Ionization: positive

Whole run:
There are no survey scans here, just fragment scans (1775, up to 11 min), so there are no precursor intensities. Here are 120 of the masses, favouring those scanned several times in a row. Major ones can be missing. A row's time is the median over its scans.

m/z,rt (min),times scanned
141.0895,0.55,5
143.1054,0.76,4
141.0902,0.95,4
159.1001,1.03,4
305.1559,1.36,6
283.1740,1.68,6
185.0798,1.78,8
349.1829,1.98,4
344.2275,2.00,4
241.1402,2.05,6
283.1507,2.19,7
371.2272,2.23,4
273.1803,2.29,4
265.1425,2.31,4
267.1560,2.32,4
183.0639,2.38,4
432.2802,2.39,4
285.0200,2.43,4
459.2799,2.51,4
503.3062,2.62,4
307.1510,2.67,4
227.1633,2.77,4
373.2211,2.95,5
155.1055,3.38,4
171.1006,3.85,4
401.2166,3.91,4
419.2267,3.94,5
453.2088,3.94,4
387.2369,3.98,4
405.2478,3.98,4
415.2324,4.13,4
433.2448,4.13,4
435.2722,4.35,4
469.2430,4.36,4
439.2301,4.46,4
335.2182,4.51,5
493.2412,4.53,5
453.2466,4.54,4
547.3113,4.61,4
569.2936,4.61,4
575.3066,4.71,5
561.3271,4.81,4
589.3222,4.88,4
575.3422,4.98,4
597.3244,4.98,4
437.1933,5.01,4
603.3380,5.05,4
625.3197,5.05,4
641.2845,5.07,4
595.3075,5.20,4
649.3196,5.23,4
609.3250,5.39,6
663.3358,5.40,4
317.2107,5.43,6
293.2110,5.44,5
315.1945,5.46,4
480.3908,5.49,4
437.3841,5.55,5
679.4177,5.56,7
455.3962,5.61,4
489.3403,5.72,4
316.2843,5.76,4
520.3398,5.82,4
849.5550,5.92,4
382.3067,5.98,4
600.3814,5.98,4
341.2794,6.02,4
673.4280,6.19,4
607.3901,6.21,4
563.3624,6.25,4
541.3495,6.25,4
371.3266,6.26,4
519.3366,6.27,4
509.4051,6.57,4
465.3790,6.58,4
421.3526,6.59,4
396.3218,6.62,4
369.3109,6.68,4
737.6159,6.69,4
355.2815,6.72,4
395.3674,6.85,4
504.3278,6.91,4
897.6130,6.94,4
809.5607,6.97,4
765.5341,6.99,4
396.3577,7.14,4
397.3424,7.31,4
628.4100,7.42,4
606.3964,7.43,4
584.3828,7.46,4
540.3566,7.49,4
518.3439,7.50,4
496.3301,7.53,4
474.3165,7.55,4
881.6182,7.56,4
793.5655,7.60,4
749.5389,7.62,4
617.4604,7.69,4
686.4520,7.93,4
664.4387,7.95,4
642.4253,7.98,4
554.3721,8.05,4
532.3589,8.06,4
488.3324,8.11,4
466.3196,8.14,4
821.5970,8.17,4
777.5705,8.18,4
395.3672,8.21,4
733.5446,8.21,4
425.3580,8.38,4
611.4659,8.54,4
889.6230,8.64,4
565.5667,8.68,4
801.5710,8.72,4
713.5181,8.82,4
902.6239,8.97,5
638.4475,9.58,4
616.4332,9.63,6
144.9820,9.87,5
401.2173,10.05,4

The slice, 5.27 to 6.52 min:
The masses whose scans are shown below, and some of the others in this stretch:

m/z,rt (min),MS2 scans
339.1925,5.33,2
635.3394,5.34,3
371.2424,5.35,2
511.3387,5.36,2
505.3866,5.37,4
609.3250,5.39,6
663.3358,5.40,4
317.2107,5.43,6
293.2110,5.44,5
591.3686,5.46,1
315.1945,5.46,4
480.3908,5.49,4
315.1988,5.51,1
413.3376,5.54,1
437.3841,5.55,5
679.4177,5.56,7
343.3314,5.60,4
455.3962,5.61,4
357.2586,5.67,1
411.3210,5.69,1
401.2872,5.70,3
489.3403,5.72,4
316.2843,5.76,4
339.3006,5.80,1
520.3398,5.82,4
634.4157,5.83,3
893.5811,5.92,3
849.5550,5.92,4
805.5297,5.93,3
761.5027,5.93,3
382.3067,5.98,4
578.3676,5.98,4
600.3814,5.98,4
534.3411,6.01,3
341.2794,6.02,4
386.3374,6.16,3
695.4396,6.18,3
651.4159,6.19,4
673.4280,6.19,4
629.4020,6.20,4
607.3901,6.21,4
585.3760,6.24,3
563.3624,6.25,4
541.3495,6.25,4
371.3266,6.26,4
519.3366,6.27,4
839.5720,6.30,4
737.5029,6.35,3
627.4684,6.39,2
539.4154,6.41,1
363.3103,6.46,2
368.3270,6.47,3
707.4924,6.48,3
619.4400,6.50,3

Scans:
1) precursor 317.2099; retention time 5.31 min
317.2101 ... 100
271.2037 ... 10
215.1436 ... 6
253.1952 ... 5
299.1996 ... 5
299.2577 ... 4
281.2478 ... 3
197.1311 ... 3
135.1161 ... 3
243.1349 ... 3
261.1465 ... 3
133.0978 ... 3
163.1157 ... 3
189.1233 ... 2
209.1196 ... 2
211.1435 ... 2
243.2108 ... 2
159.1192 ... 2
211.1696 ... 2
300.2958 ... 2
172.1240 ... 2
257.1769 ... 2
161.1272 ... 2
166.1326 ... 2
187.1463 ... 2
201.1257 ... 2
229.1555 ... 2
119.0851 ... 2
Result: Ion formula probably C20H29O3+.

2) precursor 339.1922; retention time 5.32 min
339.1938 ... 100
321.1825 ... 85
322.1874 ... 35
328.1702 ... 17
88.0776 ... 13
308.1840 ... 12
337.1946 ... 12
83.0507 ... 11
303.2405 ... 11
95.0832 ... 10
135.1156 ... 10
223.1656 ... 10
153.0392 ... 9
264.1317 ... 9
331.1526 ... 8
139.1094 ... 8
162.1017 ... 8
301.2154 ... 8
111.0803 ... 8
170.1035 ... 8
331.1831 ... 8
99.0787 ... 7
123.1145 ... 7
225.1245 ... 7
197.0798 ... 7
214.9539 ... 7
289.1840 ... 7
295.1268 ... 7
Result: Small ions: 162.1017 C9H12N3+, 135.1156 C10H15+, 111.0803 C7H11O+.

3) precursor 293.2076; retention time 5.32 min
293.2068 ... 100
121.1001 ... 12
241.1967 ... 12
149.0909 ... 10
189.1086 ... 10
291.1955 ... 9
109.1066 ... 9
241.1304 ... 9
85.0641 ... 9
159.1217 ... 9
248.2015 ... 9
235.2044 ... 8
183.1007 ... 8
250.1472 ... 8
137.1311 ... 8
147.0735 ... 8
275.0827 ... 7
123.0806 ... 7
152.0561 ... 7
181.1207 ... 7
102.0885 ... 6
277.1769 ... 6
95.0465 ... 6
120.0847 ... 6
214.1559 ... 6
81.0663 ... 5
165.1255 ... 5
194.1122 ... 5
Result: Ion formula probably C16H30NaO3+. Another ion of the same compound would help confirm this.

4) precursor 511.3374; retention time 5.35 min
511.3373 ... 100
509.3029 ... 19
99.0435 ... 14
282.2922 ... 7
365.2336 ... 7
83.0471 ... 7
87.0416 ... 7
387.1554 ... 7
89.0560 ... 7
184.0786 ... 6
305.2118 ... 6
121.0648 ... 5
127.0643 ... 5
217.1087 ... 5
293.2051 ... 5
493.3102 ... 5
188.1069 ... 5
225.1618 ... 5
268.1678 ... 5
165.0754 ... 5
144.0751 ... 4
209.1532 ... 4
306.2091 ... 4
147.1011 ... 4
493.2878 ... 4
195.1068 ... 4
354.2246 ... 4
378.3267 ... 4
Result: Ion formula probably C30H48NaO5+. This scan alone may not settle the call.

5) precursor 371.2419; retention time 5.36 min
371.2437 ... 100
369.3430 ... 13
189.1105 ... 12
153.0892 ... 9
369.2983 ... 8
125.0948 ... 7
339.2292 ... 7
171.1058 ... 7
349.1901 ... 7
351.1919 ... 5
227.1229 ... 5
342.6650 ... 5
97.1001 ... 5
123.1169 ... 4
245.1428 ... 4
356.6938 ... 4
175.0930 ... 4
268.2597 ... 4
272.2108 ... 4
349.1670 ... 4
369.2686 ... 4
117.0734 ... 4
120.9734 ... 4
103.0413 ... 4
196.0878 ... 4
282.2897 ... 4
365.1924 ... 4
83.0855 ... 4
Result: Small ions: 123.1169 C9H15+, 97.1001 C7H13+, 83.0855 C6H11+.

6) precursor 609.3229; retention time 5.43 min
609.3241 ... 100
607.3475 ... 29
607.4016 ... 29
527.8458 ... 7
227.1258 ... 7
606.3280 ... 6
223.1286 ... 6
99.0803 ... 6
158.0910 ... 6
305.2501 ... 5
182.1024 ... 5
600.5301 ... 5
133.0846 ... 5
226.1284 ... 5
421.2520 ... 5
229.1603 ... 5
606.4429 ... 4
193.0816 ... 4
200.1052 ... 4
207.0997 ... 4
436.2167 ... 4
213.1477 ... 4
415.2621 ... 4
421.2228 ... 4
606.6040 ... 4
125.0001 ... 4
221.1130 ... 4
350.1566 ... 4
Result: Ion formula probably C30H50NaO11+. Another ion of the same compound would help confirm this.

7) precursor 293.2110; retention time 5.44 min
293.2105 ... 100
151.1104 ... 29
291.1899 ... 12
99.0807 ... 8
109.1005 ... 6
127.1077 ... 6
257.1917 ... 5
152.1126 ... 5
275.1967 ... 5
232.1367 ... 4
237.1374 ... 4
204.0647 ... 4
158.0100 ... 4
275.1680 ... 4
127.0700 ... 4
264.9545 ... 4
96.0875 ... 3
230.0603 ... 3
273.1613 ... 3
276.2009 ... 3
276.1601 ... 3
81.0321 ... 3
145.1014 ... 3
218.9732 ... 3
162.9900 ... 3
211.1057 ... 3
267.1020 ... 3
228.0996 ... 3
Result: The ion is C18H29O3+.

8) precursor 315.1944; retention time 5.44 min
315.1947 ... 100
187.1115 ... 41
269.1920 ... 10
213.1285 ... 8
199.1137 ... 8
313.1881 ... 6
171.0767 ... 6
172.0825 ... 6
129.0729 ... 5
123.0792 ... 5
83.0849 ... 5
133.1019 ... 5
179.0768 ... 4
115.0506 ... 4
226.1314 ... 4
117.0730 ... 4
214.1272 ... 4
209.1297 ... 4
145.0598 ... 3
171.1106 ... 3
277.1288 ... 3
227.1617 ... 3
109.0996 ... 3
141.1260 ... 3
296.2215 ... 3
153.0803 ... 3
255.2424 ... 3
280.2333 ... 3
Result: Small ions: 83.0849 C6H11+. Formula candidates: C20H27O3+, score 0.13. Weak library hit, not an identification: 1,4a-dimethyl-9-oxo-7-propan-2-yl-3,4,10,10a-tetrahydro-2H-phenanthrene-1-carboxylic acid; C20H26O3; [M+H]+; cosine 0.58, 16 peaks.

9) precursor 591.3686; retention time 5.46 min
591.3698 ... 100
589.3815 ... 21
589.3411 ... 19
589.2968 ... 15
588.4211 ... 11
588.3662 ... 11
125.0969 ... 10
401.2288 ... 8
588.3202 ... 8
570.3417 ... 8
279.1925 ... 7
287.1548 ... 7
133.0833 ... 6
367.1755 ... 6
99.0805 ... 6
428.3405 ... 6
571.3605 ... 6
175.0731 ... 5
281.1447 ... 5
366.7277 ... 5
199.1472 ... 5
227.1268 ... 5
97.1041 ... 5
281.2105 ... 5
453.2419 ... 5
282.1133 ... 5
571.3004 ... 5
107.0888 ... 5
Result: Neutral losses: HF to 571.3605. Small ions: 99.0805 C6H11O+.

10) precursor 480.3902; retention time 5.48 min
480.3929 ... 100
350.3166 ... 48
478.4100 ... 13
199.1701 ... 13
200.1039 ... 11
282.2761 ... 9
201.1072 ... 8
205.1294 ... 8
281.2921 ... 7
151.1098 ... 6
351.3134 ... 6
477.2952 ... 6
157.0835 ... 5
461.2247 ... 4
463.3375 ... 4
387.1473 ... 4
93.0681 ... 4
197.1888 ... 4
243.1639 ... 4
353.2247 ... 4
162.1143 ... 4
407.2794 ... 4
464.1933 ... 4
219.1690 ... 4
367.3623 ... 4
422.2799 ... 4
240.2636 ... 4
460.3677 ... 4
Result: Unknown.

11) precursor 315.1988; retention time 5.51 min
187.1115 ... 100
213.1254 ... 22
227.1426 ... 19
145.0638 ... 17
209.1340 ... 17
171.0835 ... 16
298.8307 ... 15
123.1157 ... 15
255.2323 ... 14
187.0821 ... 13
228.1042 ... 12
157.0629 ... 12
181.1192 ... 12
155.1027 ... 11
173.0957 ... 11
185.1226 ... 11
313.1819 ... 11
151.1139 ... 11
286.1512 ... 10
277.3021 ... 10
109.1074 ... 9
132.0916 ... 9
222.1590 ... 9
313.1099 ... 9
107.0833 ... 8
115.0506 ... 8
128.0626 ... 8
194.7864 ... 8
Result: Small ions: 123.1157 C9H15+.

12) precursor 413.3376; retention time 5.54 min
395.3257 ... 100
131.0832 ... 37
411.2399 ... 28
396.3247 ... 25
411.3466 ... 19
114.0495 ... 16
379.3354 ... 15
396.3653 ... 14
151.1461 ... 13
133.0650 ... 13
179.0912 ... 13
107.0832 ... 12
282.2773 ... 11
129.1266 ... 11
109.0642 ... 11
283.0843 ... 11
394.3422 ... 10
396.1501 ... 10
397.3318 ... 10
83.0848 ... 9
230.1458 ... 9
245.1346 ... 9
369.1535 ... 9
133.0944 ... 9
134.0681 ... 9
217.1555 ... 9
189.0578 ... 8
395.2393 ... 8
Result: Ion formula probably C23H45N2O4+.

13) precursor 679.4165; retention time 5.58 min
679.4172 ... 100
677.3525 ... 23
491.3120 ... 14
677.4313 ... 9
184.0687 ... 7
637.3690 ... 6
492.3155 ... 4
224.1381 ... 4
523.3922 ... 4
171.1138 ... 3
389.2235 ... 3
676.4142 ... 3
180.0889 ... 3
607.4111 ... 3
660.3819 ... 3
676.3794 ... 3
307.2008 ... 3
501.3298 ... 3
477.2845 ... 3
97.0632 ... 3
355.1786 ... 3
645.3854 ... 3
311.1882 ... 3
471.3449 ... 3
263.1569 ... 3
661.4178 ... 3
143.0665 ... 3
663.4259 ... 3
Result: Ion formula probably C39H60NaO8+. This scan alone may not settle the call.

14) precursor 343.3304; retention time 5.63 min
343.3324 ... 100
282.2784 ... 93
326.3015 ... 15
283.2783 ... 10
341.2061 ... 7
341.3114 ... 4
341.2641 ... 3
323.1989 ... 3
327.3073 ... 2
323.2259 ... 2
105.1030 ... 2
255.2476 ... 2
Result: Neutral losses: NH3 to 326.3015. Formula candidates: C20H43N2O2+, score 0.29.

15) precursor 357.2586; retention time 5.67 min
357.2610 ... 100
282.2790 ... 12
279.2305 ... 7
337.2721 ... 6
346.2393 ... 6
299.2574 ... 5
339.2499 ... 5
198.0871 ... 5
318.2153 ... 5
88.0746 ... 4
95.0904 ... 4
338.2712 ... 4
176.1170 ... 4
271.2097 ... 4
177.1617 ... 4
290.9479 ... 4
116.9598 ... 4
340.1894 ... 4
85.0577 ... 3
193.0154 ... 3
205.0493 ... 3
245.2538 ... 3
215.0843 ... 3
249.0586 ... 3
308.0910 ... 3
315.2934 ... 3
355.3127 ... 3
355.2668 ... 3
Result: Small ions: 88.0746 C4H10NO+.

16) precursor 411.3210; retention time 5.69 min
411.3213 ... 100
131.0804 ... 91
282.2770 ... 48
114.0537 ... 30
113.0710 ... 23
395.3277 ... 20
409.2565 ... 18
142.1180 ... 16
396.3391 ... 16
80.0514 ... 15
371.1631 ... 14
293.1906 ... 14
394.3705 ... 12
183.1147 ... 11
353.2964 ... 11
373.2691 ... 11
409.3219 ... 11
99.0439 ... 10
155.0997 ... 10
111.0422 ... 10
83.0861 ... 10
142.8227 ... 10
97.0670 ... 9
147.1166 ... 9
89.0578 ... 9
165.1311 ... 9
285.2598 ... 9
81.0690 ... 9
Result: Ion formula probably C23H43N2O4+. Confidence 0.60.
Assigned peaks: 81.0690 C6H9+; 83.0861 C6H11+; 99.0439 C5H7O2+; 113.0710 C5H9N2O+; 114.0537 C5H8NO2+; 131.0804 C5H11N2O2+; 147.1166 C11H15+; 282.2770 C18H36NO+; 411.3213 C23H43N2O4+ (precursor)

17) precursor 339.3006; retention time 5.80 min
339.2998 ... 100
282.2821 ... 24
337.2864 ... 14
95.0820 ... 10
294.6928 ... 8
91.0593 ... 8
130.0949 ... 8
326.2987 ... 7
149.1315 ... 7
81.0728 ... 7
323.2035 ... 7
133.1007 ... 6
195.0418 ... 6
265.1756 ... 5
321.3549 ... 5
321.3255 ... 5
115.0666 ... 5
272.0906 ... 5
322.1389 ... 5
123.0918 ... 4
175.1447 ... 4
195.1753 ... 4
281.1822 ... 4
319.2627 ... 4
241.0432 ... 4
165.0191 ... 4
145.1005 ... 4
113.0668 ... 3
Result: Small ions: 149.1315 C11H17+, 133.1007 C10H13+, 123.0918 C7H11N2+.

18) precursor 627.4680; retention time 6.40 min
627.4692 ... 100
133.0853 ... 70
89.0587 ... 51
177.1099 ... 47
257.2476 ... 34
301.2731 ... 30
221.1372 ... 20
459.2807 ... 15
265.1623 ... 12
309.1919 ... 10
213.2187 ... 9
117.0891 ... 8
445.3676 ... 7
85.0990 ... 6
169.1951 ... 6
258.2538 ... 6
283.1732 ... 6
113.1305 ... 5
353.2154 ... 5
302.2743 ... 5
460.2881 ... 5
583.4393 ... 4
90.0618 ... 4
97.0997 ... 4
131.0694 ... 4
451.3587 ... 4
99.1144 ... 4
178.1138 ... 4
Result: Small ions: 133.0853 C6H13O3+, 89.0587 C4H9O2+. Possible markers: 133.0853 (polyethylene glycol unit), 89.0587 (polyethylene glycol unit).

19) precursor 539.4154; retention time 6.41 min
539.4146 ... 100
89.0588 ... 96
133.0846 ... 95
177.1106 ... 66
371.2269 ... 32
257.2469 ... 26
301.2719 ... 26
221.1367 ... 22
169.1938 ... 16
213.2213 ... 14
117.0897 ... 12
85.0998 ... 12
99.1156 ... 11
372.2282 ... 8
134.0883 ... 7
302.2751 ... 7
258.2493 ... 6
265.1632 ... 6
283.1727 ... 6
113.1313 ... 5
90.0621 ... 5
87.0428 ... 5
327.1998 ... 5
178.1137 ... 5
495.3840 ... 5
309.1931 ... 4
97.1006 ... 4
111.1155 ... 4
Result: Tentatively Octaethylene glycol monododecyl ether, CCCCCCCCCCCCOCCOCCOCCOCCOCCOCCOCCOCCO or a related isomer (C28H58O9, [M+H]+). Confidence 0.51. Likely class: Organooxygen compounds.
Assigned peaks: 85.0998 C6H13+; 87.0428 C4H7O2+; 89.0588 C4H9O2+; 97.1006 C7H13+; 99.1156 C7H15+; 111.1155 C8H15+; 113.1313 C8H17+; 117.0897 C6H13O2+; 133.0846 C6H13O3+; 169.1938 C12H25+; 221.1367 C10H21O5+; 257.2469 C16H33O2+; 265.1632 C12H25O6+; 283.1727 C12H27O7+; 301.2719 C18H37O3+; 327.1998 C14H31O8+; 371.2269 C16H35O9+; 539.4146 C28H59O9+ (precursor)

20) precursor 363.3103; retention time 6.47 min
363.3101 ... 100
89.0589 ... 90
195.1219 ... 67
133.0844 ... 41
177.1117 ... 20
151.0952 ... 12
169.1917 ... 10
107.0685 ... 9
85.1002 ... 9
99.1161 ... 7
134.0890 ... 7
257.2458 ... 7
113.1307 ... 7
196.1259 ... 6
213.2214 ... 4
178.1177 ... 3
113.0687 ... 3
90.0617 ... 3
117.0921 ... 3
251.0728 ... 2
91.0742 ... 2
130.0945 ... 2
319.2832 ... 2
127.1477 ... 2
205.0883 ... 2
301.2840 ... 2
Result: Tentatively 3,6,9,12-Tetraoxatetracosan-1-ol, CCCCCCCCCCCCOCCOCCOCCOCCO or a related isomer (C20H42O5, [M+H]+). Confidence 0.58. Likely class: Organooxygen compounds.
Assigned peaks: 85.1002 C6H13+; 99.1161 C7H15+; 151.0952 C6H15O4+; 195.1219 C8H19O5+; 257.2458 C16H33O2+; 363.3101 C20H43O5+ (precursor)
Possible structures for C20H42O5 [M+H]+ (probability): 0.41 3,6,9,12-Tetraoxatetracosan-1-ol, CCCCCCCCCCCCOCCOCCOCCOCCO; 0.59 something else

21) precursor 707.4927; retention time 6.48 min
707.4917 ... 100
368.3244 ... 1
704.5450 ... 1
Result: Ion formula probably C46H69NaO2P+. This scan alone may not settle the call.

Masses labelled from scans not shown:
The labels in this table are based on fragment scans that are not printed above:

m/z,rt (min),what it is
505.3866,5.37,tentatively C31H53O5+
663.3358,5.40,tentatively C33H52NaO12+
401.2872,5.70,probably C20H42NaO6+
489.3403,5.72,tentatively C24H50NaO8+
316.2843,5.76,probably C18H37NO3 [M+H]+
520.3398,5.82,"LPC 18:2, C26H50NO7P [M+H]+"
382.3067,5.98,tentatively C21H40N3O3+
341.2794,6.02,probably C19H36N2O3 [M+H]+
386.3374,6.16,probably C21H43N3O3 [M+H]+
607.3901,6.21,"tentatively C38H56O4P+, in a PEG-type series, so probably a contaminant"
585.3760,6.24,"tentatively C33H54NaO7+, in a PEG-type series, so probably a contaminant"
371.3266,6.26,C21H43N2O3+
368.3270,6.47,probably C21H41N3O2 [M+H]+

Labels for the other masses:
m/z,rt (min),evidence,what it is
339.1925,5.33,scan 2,unknown
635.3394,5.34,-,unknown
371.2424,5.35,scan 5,unknown
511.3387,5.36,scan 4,tentatively C30H48NaO5+
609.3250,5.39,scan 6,tentatively C30H50NaO11+
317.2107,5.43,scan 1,tentatively C20H29O3+
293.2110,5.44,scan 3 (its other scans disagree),tentatively C16H30NaO3+
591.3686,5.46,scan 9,unknown
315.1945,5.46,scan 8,unknown
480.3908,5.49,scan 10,unknown
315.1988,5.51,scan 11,unknown
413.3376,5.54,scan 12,tentatively C23H45N2O4+
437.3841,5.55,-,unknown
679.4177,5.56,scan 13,tentatively C39H60NaO8+
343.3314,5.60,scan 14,unknown
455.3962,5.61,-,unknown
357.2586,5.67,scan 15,unknown
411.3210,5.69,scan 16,tentatively C23H43N2O4+
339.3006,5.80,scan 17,unknown
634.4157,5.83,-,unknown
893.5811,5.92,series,"probably a PEG-type polymer or detergent, in a series with steps of C2H4O"
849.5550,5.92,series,"probably a PEG-type polymer or detergent, in a series with steps of C2H4O"
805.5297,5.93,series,"probably a PEG-type polymer or detergent, in a series with steps of C2H4O"
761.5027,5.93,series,"probably a PEG-type polymer or detergent, in a series with steps of C2H4O"
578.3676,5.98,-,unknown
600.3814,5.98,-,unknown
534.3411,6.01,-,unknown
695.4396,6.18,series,"probably a PEG-type polymer or detergent, in a series with steps of C2H4O"
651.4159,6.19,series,"probably a PEG-type polymer or detergent, in a series with steps of C2H4O"
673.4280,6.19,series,"probably a PEG-type polymer or detergent, in a series with steps of C2H4O"
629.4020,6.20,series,"probably a PEG-type polymer or detergent, in a series with steps of C2H4O"
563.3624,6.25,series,"probably a PEG-type polymer or detergent, in a series with steps of C2H4O"
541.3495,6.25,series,"probably a PEG-type polymer or detergent, in a series with steps of C2H4O"
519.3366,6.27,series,"probably a PEG-type polymer or detergent, in a series with steps of C2H4O"
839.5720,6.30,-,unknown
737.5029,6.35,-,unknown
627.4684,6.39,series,"probably a PEG-type polymer or detergent, in a series with steps of C2H4O"
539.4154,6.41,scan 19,"tentatively Octaethylene glycol monododecyl ether or an isomer, C28H58O9 [M+H]+, usually a lab contaminant"
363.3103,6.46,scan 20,"tentatively 3,6,9,12-Tetraoxatetracosan-1-ol or an isomer, C20H42O5 [M+H]+, usually a lab contaminant"
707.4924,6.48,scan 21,tentatively C46H69NaO2P+
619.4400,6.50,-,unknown